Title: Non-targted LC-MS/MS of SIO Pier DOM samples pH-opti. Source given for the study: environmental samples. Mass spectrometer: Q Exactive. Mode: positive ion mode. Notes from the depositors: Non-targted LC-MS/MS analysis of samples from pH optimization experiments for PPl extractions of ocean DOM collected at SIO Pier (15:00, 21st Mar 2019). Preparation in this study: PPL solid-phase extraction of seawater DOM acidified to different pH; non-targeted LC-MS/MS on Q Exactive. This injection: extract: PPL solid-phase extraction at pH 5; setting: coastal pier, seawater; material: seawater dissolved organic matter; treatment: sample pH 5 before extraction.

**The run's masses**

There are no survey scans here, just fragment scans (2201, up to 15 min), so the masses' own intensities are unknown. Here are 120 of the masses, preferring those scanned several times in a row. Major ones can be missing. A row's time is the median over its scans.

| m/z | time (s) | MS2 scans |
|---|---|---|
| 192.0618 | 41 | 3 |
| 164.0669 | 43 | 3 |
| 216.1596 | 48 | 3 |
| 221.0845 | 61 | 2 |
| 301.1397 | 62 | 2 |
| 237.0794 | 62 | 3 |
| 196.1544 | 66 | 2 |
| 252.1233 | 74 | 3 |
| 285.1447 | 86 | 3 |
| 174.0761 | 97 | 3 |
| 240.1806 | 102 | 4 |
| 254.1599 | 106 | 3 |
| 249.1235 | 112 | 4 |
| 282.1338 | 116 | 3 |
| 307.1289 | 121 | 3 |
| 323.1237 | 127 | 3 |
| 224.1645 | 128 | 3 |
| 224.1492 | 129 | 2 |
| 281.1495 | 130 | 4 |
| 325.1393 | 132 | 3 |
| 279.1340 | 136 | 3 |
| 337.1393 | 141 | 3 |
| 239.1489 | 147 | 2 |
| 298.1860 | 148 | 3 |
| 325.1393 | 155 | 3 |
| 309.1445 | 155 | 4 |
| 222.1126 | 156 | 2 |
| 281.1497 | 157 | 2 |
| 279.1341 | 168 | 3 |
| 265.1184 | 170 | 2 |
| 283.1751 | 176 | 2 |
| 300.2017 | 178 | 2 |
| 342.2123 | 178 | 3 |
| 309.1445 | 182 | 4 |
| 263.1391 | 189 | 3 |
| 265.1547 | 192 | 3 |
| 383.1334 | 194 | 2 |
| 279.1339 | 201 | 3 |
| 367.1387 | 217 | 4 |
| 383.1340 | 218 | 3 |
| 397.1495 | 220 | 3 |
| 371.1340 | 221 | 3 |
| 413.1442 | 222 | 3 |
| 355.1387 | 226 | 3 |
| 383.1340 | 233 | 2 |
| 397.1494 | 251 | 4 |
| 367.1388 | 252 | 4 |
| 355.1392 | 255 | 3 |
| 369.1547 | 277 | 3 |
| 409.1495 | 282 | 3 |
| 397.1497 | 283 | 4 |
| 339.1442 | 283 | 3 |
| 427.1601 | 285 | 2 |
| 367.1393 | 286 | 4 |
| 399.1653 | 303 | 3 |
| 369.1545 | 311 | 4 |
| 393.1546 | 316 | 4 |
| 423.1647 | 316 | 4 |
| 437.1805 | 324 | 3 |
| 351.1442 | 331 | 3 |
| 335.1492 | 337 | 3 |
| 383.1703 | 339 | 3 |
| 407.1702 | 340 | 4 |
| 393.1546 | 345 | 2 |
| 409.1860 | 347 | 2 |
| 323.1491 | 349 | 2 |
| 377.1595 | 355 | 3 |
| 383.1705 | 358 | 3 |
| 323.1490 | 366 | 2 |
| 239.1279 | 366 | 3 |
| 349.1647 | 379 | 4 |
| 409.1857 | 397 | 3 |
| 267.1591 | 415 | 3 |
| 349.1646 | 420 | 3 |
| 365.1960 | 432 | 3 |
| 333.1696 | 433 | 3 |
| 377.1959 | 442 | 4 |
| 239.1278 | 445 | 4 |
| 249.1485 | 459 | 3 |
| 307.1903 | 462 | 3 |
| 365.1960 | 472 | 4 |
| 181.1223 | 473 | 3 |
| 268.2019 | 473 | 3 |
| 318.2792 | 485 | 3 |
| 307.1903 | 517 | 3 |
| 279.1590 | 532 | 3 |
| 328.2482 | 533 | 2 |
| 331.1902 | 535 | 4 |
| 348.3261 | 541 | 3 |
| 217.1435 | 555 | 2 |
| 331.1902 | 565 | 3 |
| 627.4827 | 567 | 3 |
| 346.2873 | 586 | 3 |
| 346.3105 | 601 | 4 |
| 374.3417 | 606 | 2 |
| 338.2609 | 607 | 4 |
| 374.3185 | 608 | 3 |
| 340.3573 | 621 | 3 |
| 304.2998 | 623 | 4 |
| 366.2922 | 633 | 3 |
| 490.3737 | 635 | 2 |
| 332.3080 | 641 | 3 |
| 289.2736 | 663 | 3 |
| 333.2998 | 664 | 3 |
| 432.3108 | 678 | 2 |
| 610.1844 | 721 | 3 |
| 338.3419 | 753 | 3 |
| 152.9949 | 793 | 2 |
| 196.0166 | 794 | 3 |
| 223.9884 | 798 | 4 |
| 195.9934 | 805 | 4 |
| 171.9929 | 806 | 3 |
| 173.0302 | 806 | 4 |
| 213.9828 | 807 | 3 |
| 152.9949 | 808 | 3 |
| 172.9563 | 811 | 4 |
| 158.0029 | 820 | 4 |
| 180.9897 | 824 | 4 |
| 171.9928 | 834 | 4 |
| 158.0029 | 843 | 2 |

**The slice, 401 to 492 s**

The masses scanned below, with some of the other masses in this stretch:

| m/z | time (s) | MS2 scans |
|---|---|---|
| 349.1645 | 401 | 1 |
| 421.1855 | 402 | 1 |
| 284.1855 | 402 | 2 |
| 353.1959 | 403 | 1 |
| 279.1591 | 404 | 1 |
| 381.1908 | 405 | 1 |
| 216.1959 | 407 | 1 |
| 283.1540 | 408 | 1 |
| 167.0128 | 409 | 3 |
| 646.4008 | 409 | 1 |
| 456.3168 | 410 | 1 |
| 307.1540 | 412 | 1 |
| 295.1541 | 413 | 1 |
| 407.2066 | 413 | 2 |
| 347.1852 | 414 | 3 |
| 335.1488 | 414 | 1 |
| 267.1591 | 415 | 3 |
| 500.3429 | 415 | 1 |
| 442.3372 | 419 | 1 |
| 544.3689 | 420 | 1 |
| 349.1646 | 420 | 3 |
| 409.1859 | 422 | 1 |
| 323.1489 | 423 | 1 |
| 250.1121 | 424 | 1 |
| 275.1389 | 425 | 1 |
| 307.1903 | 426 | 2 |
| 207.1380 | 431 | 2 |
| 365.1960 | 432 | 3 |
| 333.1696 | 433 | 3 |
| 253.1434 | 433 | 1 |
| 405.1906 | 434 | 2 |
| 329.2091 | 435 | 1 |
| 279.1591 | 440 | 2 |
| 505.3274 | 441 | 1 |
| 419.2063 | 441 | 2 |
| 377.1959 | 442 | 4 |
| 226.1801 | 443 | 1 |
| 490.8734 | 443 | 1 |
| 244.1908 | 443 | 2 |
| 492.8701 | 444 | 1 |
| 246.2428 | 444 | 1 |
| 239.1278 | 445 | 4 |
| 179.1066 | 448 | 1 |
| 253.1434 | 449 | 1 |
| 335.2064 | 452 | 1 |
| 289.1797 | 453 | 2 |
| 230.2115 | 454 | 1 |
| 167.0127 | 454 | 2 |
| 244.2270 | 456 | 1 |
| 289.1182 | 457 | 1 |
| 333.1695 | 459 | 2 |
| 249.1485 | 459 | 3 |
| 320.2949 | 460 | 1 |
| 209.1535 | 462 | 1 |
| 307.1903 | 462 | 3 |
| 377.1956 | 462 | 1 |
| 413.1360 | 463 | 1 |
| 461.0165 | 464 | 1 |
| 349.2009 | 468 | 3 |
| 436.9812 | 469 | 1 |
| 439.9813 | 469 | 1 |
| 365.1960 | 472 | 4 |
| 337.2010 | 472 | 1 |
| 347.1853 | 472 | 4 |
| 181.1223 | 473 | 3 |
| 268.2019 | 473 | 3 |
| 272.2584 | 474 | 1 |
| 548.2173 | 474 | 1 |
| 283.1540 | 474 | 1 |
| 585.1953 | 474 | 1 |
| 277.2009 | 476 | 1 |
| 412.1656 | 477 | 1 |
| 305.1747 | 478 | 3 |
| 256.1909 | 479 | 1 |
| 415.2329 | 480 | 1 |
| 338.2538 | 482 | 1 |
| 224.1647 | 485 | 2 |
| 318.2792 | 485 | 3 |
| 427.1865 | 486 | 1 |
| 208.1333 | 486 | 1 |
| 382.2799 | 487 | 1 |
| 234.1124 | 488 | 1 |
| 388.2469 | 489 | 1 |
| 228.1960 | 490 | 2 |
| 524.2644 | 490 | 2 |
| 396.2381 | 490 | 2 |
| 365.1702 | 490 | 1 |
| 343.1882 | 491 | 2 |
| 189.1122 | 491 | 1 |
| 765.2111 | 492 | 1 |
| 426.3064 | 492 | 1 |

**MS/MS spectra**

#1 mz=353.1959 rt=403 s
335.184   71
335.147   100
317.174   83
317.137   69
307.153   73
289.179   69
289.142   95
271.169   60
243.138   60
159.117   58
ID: Ion formula probably C19H29O6+.
Candidates for C19H28O6 [M+H]+, with the chance of each: 2-O-n-Butyrylpseudomajucin, CCCC(=O)OC1CC23OC(=O)CC2(CC2(O)OCC3(C)C2C)C1C: 0.07; CC(C)C(=O)OC1CC23OC(=O)CC2(CC2(O)OCC3(C)C2C)C1C: 0.04; not listed: 0.89
Peaks: m/z 159.117 C12H15+; m/z 243.138 C16H19O2+; m/z 271.169 C18H23O2+; m/z 289.142 C17H21O4+; m/z 289.179 C18H25O3+; m/z 307.153 C17H23O5+; m/z 317.174 C19H25O4+; m/z 335.184 C19H27O5+

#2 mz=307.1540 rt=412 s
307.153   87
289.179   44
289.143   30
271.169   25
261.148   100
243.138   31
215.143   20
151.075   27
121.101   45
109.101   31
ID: Ion C17H23O5+, likely [M+H]+ of C17H22O5; structure open.
Peaks: m/z 109.101 C8H13+; m/z 121.101 C9H13+; m/z 151.075 C9H11O2+; m/z 215.143 C15H19O+; m/z 243.138 C16H19O2+; m/z 261.148 C16H21O3+; m/z 289.143 C17H21O4+; m/z 307.153 precursor

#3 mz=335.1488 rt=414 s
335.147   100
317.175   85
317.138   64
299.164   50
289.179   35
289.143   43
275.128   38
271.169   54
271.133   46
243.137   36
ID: Ion C18H23O6+, likely [M+H]+ of C18H22O6; structure open.
Peaks: m/z 243.137 C16H19O2+; m/z 271.133 C17H19O3+; m/z 275.128 C16H19O4+; m/z 289.143 C17H21O4+; m/z 317.138 C18H21O5+; m/z 335.147 precursor

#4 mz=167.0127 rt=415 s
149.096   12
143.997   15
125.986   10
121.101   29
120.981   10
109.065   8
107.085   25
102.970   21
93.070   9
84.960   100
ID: Likely inorganic or metal-containing ion. This scan alone may not settle the call.

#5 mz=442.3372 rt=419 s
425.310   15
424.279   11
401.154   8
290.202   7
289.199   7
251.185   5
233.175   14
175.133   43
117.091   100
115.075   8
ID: Likely PPG (7), CC(O)COC(C)COC(C)COC(C)COC(C)COC(C)COC(C)CO (C21H44O8, [M+NH4]+). Class: Organooxygen compounds.
Candidates for C21H44O8 [M+NH4]+, with the chance of each: PPG (7), CC(O)COC(C)COC(C)COC(C)COC(C)COC(C)COC(C)CO: 0.72; CC(O)COCC(C)OCC(C)OCC(C)OCC(C)OCC(C)OCC(C)O: 0.04; not listed: 0.24
Peaks: m/z 115.075 C6H11O2+; m/z 117.091 C6H13O2+; m/z 175.133 C9H19O3+; m/z 233.175 C12H25O4+; m/z 251.185 C12H27O5+; m/z 425.310 C21H45O8+

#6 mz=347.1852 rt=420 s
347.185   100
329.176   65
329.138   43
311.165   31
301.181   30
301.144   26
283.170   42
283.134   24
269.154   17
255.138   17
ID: Composition C20H27O5+; not identified further.
Peaks: m/z 255.138 C17H19O2+; m/z 269.154 C18H21O2+; m/z 283.170 C19H23O2+; m/z 301.144 C18H21O4+; m/z 301.181 C19H25O3+; m/z 347.185 precursor

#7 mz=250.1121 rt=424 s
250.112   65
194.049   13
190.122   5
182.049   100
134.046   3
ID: Likely N-(3-methylbut-2-enyl)-2-methylsulfanyl-7H-purin-6-amine, CSc1nc(NCC=C(C)C)c2[nH]cnc2n1 (C11H15N5S, [M+H]+). Class: Imidazopyrimidines.
Candidates for C11H15N5S [M+H]+, with the chance of each: N-(3-methylbut-2-enyl)-2-methylsulfanyl-7H-purin-6-amine, CSc1nc(NCC=C(C)C)c2[nH]cnc2n1: 0.76; not listed: 0.24
Peaks: m/z 182.049 C6H8N5S+ (*Nc1nc(SC)nc2nc[nH]c12); m/z 194.049 C7H8N5S+ (*CNc1nc(SC)nc2nc[nH]c12); m/z 250.112 precursor

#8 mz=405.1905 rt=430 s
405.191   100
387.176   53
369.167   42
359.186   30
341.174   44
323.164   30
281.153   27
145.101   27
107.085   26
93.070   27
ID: Ion C22H29O7+, likely [M+H]+ of C22H28O7; structure open.
Peaks: m/z 93.070 C7H9+; m/z 107.085 C8H11+; m/z 145.101 C11H13+; m/z 281.153 C19H21O2+; m/z 323.164 C21H23O3+; m/z 341.174 C21H25O4+; m/z 359.186 C21H27O5+; m/z 405.191 precursor

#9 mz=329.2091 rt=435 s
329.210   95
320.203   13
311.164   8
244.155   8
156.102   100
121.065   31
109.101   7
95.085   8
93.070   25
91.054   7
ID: By mass alone: 121.065 C8H9O+, 109.101 C8H13+, 95.085 C7H11+, 93.070 C7H9+, 91.054 C7H7+. No confident formula. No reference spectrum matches.

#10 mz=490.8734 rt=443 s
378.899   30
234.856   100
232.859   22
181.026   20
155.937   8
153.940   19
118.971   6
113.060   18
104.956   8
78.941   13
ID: By mass alone: 113.060 C6H9O2+. No confident formula. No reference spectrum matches.

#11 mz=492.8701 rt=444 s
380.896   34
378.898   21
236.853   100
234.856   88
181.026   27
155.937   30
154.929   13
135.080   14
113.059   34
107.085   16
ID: By mass alone: 135.080 C9H11O+, 113.059 C6H9O2+, 107.085 C8H11+. No confident formula. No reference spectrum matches.

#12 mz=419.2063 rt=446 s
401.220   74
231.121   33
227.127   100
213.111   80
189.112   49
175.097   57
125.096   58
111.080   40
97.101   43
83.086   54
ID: Ion formula probably C23H31O7+.
Peaks: m/z 83.086 C6H11+; m/z 97.101 C7H13+; m/z 111.080 C7H11O+; m/z 125.096 C8H13O+; m/z 175.097 C8H15O4+; m/z 189.112 C9H17O4+; m/z 213.111 C11H17O4+; m/z 227.127 C12H19O4+

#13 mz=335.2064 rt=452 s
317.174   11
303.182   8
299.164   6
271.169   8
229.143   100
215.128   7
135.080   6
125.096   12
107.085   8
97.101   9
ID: Tentatively O=C(O)CCCCCCCCC(=O)OCCOCCOCCO or a related isomer (C16H30O7, [M+H]+).
Candidates for C16H30O7 [M+H]+, with the chance of each: O=C(O)CCCCCCCCC(=O)OCCOCCOCCO: 0.10; not listed: 0.90
Peaks: m/z 97.101 C7H13+; m/z 107.085 C8H11+; m/z 125.096 C8H13O+; m/z 135.080 C9H11O+; m/z 215.128 C11H19O4+; m/z 229.143 C12H21O4+

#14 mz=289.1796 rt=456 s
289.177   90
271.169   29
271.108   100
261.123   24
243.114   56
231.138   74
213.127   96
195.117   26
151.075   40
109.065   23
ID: Composition C18H25O3+; not identified further.
Peaks: m/z 109.065 C7H9O+; m/z 151.075 C9H11O2+; m/z 195.117 C15H15+; m/z 213.127 C15H17O+; m/z 231.138 C15H19O2+; m/z 271.169 C18H23O2+; m/z 289.177 precursor

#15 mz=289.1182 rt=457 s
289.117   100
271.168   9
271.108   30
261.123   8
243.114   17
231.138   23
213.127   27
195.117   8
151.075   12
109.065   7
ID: Ion C15H17N2O4+, likely [M+H]+ of C15H16N2O4; structure open.

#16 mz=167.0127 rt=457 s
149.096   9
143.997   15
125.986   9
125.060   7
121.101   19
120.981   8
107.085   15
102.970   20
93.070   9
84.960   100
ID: Likely inorganic or metal-containing ion. This scan alone may not settle the call.

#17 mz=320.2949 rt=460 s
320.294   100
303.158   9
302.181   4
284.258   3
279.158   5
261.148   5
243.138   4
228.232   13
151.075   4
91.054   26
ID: Ion formula probably C21H38NO+. This spectrum alone may not be enough to confirm it.

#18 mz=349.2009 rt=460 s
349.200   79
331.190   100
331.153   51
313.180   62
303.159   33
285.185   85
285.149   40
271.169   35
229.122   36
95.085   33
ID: Composition C20H29O5+; not identified further.
Peaks: m/z 95.085 C7H11+; m/z 229.122 C15H17O2+; m/z 271.169 C18H23O2+; m/z 285.149 C18H21O3+; m/z 285.185 C19H25O2+; m/z 303.159 C18H23O4+; m/z 313.180 C20H25O3+; m/z 331.190 C20H27O4+; m/z 349.200 precursor

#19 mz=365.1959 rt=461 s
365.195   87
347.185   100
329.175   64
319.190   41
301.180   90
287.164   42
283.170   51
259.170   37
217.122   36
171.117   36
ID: Ion C20H29O6+, likely [M+H]+ of C20H28O6; structure open.
Peaks: m/z 171.117 C13H15+; m/z 217.122 C14H17O2+; m/z 259.170 C17H23O2+; m/z 283.170 C19H23O2+; m/z 287.164 C18H23O3+; m/z 301.180 C19H25O3+; m/z 319.190 C19H27O4+; m/z 329.175 C20H25O4+; m/z 347.185 C20H27O5+; m/z 365.195 precursor

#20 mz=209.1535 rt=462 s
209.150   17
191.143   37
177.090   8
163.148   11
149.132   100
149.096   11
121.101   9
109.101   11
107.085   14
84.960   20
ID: Composition C13H21O2+; not identified further.
Candidates for C13H20O2 [M+H]+, with the chance of each: CC(=O)C=CC12OC1(C)CCCC2(C)C: 0.11; 3,3,5-trimethyl-4-[(E)-3-oxobut-1-enyl]cyclohexan-1-one, CC(=O)C=CC1C(C)CC(=O)CC1(C)C: 0.03; not listed: 0.86
Peaks: m/z 107.085 C8H11+; m/z 109.101 C8H13+; m/z 121.101 C9H13+; m/z 149.096 C10H13O+; m/z 149.132 C11H17+; m/z 163.148 C12H19+; m/z 191.143 C13H19O+

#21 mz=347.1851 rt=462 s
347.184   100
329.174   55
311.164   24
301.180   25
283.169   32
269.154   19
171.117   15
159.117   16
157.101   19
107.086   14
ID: Formula only (level 4): ion C20H27O5+; adduct uncertain.
Peaks: m/z 107.086 C8H11+; m/z 157.101 C12H13+; m/z 159.117 C12H15+; m/z 171.117 C13H15+; m/z 269.154 C18H21O2+; m/z 283.169 C19H23O2+; m/z 301.180 C19H25O3+; m/z 311.164 C20H23O3+; m/z 329.174 C20H25O4+; m/z 347.184 precursor

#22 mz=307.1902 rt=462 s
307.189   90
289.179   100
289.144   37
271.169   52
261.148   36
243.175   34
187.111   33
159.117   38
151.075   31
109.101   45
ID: Composition C18H27O4+; not identified further.
Peaks: m/z 109.101 C8H13+; m/z 151.075 C9H11O2+; m/z 159.117 C12H15+; m/z 187.111 C13H15O+; m/z 243.175 C17H23O+; m/z 261.148 C16H21O3+; m/z 271.169 C18H23O2+; m/z 289.179 C18H25O3+; m/z 307.189 precursor

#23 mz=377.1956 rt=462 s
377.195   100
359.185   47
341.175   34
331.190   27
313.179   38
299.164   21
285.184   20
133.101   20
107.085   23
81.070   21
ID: Composition C21H29O6+; not identified further.
Peaks: m/z 81.070 C6H9+; m/z 107.085 C8H11+; m/z 133.101 C10H13+; m/z 285.184 C19H25O2+; m/z 299.164 C19H23O3+; m/z 313.179 C20H25O3+; m/z 331.190 C20H27O4+; m/z 341.175 C21H25O4+; m/z 359.185 C21H27O5+; m/z 377.195 precursor

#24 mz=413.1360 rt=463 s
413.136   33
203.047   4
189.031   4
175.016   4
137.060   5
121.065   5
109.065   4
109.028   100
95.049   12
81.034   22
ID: Tentative formulas, best first: C19H26O8P+ 0.68; C20H26ClO7+ 0.15; C24H22NaO5+ 0.14. The first would be C19H25O8P as [M+H]+. Under C19H26O8P+: assigned ions: 175.016 C6H8O4P+, 137.060 C8H9O2+, 121.065 C8H9O+, 109.065 C7H9O+, 109.028 C6H5O2+, 95.049 C6H7O+, 81.034 C5H5O+. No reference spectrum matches.

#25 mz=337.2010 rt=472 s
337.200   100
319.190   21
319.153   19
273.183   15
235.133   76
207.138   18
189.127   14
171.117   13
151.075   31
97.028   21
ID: Composition C19H29O5+; not identified further.
Peaks: m/z 97.028 C5H5O2+; m/z 151.075 C9H11O2+; m/z 171.117 C13H15+; m/z 189.127 C13H17O+; m/z 207.138 C13H19O2+; m/z 235.133 C14H19O3+; m/z 319.190 C19H27O4+; m/z 337.200 precursor

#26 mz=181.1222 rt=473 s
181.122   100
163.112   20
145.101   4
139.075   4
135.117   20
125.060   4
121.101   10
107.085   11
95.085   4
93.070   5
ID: Dihydroactinidiolide, C11H16O2, [M+H]+, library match (level 2). SMILES CC1(C)CCCC2(C)OC(=O)C=C12.
Peaks: m/z 93.070 C7H9+; m/z 95.085 C7H11+; m/z 107.085 C8H11+; m/z 121.101 C9H13+; m/z 125.060 C7H9O2+; m/z 135.117 C10H15+; m/z 139.075 C8H11O2+; m/z 145.101 C11H13+; m/z 163.112 C11H15O+; m/z 181.122 precursor

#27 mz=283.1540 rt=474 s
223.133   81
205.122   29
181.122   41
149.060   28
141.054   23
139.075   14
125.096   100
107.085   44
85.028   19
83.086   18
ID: Composition C15H23O5+; not identified further.
Peaks: m/z 83.086 C6H11+; m/z 85.028 C4H5O2+; m/z 107.085 C8H11+; m/z 125.096 C8H13O+; m/z 139.075 C8H11O2+; m/z 141.054 C7H9O3+; m/z 149.060 C9H9O2+; m/z 181.122 C11H17O2+; m/z 205.122 C13H17O2+; m/z 223.133 C13H19O3+

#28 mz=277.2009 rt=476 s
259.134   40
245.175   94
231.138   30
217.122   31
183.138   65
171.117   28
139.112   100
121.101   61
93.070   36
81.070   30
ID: Ion C14H29O5+, likely [M+H]+ of C14H28O5; structure open. Class: Fatty Acyls.
Peaks: m/z 81.070 C6H9+; m/z 93.070 C7H9+; m/z 121.101 C9H13+; m/z 139.112 C9H15O+; m/z 183.138 C11H19O2+; m/z 245.175 C13H25O4+

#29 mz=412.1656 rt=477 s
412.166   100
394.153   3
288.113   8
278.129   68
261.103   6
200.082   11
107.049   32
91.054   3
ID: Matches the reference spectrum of Coelenteramide. Formula C25H21N3O3, ion [M+H]+, structure O=C(Cc1ccc(O)cc1)Nc1ncc(-c2ccc(O)cc2)nc1Cc1ccccc1.
Peaks: m/z 91.054 C7H7+ benzyl/tropylium; m/z 107.049 C7H7O+ hydroxybenzyl; m/z 200.082 C11H10N3O+; m/z 261.103 C17H13N2O+ (*c1ncc(-c2ccc(O)cc2)nc1Cc1ccccc1); m/z 278.129 C17H16N3O+ (*Nc1ncc(-c2ccc(O)cc2)nc1Cc1ccccc1); m/z 288.113 C18H14N3O+; m/z 412.166 precursor

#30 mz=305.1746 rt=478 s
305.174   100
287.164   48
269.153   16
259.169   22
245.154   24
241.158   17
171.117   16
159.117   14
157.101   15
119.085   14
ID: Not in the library, but it fragments like parthenolide (C=C1C(=O)OC2C1CCC(C)=CCCC1(C)OC21) offset by +56.0262 = +C3H4O. That gives C18H24O4 ([M+H]+). The formula is firmer than the structure.
Peaks: m/z 119.085 C9H11+; m/z 157.101 C12H13+; m/z 159.117 C12H15+; m/z 171.117 C13H15+; m/z 241.158 C17H21O+; m/z 245.154 C16H21O2+; m/z 259.169 C17H23O2+; m/z 269.153 C18H21O2+; m/z 287.164 C18H23O3+; m/z 305.174 precursor

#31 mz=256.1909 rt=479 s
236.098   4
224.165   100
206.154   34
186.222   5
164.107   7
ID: Ion C14H26NO3+, likely [M+H]+ of C14H25NO3; structure open.
Peaks: m/z 206.154 C13H20NO+; m/z 224.165 C13H22NO2+

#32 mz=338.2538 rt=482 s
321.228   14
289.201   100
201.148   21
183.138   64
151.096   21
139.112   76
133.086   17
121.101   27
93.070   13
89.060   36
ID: Ion C16H36NO6+, likely [M+NH4]+ of C16H32O6; structure open.
Peaks: m/z 89.060 C4H9O2+; m/z 93.070 C7H9+; m/z 121.101 C9H13+; m/z 133.086 C6H13O3+; m/z 139.112 C9H15O+; m/z 151.096 C6H15O4+; m/z 183.138 C11H19O2+; m/z 289.201 C15H29O5+

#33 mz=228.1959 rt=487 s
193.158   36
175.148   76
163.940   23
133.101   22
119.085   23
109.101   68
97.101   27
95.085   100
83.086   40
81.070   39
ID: Composition C13H26NO2+; not identified further.
Peaks: m/z 81.070 C6H9+; m/z 83.086 C6H11+; m/z 95.085 C7H11+; m/z 97.101 C7H13+; m/z 109.101 C8H13+; m/z 119.085 C9H11+; m/z 133.101 C10H13+; m/z 175.148 C13H19+; m/z 193.158 C13H21O+

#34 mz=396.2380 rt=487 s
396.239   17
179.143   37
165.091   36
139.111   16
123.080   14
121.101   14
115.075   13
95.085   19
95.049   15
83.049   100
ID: Composition C21H34NO6+; not identified further.
Peaks: m/z 83.049 C5H7O+; m/z 95.049 C6H7O+; m/z 95.085 C7H11+; m/z 115.075 C6H11O2+; m/z 121.101 C9H13+; m/z 123.080 C8H11O+; m/z 139.111 C9H15O+; m/z 165.091 C10H13O2+; m/z 179.143 C12H19O+; m/z 396.239 precursor

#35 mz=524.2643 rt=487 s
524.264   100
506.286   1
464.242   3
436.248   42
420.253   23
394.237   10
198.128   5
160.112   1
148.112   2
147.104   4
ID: Ion formula probably C30H38NO7+.
Peaks: m/z 148.112 C10H14N+; m/z 198.128 C14H16N+; m/z 394.237 C25H32NO3+; m/z 420.253 C27H34NO3+; m/z 436.248 C27H34NO4+; m/z 464.242 C28H34NO5+; m/z 524.264 precursor

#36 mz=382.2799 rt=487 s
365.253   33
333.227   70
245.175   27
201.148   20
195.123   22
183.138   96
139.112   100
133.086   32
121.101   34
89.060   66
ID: Ion C18H40NO7+, likely [M+NH4]+ of C18H36O7; structure open. Class: Fatty Acyls.
Peaks: m/z 89.060 C4H9O2+; m/z 121.101 C9H13+; m/z 133.086 C6H13O3+; m/z 139.112 C9H15O+; m/z 183.138 C11H19O2+; m/z 195.123 C8H19O5+; m/z 201.148 C11H21O3+; m/z 333.227 C17H33O6+; m/z 365.253 C18H37O7+

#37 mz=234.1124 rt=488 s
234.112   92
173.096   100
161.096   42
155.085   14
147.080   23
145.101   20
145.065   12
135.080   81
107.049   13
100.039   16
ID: Composition C13H16NO3+; not identified further.
Peaks: m/z 100.039 C4H6NO2+; m/z 107.049 C7H7O+; m/z 135.080 C9H11O+; m/z 145.065 C10H9O+; m/z 145.101 C11H13+; m/z 147.080 C10H11O+; m/z 155.085 C12H11+; m/z 161.096 C11H13O+; m/z 173.096 C12H13O+; m/z 234.112 precursor

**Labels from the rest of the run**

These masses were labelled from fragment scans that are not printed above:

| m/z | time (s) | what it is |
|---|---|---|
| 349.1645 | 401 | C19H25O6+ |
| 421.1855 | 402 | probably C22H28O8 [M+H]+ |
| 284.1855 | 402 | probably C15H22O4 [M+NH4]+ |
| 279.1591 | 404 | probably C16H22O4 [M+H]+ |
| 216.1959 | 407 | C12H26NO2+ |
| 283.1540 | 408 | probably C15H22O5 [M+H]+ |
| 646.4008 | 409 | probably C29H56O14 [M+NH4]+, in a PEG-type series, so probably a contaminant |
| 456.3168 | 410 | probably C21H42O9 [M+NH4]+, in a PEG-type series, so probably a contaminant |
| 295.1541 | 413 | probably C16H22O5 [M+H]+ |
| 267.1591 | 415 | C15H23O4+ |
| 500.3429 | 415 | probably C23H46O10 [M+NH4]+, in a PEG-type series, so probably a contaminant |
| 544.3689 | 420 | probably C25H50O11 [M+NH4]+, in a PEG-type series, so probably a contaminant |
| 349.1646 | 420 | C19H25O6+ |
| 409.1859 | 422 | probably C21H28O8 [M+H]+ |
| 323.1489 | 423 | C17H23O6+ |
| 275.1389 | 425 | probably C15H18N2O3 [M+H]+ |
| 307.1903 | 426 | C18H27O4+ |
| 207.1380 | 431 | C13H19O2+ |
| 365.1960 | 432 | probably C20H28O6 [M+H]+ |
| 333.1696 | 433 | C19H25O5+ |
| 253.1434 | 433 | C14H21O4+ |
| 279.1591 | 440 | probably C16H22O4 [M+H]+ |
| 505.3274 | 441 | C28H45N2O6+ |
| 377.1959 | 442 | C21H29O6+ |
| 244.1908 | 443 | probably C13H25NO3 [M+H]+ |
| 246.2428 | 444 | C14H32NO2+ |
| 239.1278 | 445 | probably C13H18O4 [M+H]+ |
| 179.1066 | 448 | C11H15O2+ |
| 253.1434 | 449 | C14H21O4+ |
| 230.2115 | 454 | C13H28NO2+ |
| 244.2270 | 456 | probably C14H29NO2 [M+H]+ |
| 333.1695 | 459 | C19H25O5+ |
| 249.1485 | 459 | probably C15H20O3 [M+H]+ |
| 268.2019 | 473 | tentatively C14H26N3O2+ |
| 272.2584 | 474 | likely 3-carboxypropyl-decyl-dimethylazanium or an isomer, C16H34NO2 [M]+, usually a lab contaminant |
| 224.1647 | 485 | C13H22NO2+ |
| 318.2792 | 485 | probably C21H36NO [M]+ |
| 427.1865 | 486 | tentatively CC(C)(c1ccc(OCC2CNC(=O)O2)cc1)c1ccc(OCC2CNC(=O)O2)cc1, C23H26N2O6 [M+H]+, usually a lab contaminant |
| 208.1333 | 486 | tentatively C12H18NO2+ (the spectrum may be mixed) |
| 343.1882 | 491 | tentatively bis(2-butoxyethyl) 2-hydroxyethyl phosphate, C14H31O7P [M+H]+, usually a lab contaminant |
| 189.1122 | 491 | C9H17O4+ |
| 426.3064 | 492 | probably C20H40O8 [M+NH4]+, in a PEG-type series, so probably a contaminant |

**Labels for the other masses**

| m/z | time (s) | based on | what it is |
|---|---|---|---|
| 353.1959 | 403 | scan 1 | tentatively C19H29O6+ |
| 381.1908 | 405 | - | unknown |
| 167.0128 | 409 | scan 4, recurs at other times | probably an inorganic or metal-containing ion (perhaps background, or a peak's tail) |
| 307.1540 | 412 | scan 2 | probably C17H22O5 [M+H]+ |
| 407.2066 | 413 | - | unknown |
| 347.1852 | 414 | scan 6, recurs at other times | C20H27O5+ (perhaps background, or a peak's tail) |
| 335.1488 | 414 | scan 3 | probably C18H22O6 [M+H]+ |
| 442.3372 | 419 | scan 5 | likely PPG (7), C21H44O8 [M+NH4]+, usually a lab contaminant |
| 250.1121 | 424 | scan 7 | likely N-(3-methylbut-2-enyl)-2-methylsulfanyl-7H-purin-6-amine, C11H15N5S [M+H]+ |
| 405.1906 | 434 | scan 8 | probably C22H28O7 [M+H]+ |
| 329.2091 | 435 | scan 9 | unknown |
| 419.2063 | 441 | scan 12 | tentatively C23H31O7+ |
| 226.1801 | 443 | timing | probably [M+H-H2O]+ of the molecule that gives 244.1908 (C13H25NO3) |
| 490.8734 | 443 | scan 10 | unknown |
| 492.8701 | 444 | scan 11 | unknown |
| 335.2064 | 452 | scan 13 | tentatively O=C(O)CCCCCCCCC(=O)OCCOCCOCCO or an isomer, C16H30O7 [M+H]+, usually a lab contaminant |
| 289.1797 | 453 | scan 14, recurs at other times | C18H25O3+ (perhaps background, or a peak's tail) |
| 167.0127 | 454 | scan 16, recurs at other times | probably an inorganic or metal-containing ion (perhaps background, or a peak's tail) |
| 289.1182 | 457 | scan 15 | probably C15H16N2O4 [M+H]+ |
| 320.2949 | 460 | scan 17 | tentatively C21H38NO+ |
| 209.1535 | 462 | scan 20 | C13H21O2+ |
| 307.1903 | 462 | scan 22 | C18H27O4+ |
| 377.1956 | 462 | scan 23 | C21H29O6+ |
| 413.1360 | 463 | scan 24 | unknown |
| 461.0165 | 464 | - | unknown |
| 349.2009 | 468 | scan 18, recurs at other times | C20H29O5+ (perhaps background, or a peak's tail) |
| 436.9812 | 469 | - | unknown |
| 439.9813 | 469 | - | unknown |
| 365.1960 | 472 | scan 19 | probably C20H28O6 [M+H]+ |
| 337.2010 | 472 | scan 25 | C19H29O5+ |
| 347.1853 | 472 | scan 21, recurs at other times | C20H27O5+ (perhaps background, or a peak's tail) |
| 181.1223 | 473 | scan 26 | putatively Dihydroactinidiolide, C11H16O2 [M+H]+ |
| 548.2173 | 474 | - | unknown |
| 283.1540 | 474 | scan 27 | C15H23O5+ |
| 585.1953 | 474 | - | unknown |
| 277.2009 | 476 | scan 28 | probably C14H28O5 [M+H]+ |
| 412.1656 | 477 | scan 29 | putatively Coelenteramide, C25H21N3O3 [M+H]+ |
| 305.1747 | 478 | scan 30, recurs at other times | probably C18H24O4 [M+H]+ (perhaps background, or a peak's tail) |
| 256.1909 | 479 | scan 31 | probably C14H25NO3 [M+H]+ |
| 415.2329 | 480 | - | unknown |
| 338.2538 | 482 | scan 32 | probably C16H32O6 [M+NH4]+, in a PEG-type series, so probably a contaminant |
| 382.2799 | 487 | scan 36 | probably C18H36O7 [M+NH4]+, in a PEG-type series, so probably a contaminant |
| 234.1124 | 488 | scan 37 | C13H16NO3+ |
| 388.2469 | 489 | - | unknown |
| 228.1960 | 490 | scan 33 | C13H26NO2+ |
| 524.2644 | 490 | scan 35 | tentatively C30H38NO7+ |
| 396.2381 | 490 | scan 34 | C21H34NO6+ |
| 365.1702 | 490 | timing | probably [M+Na]+ of the molecule that gives 343.1882 (tentatively bis(2-butoxyethyl) 2-hydroxyethyl phosphate), usually a lab contaminant |
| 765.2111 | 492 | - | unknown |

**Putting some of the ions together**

- At 443 s, 2 masses probably come from one molecule, C13H25NO3: 244.1908 [M+H]+ and 226.1801 [M+H-H2O]+.
- At 491 s, 2 masses probably come from one molecule, tentatively bis(2-butoxyethyl) 2-hydroxyethyl phosphate (C14H31O7P), usually a lab contaminant: 343.1882 [M+H]+ and 365.1702 [M+Na]+.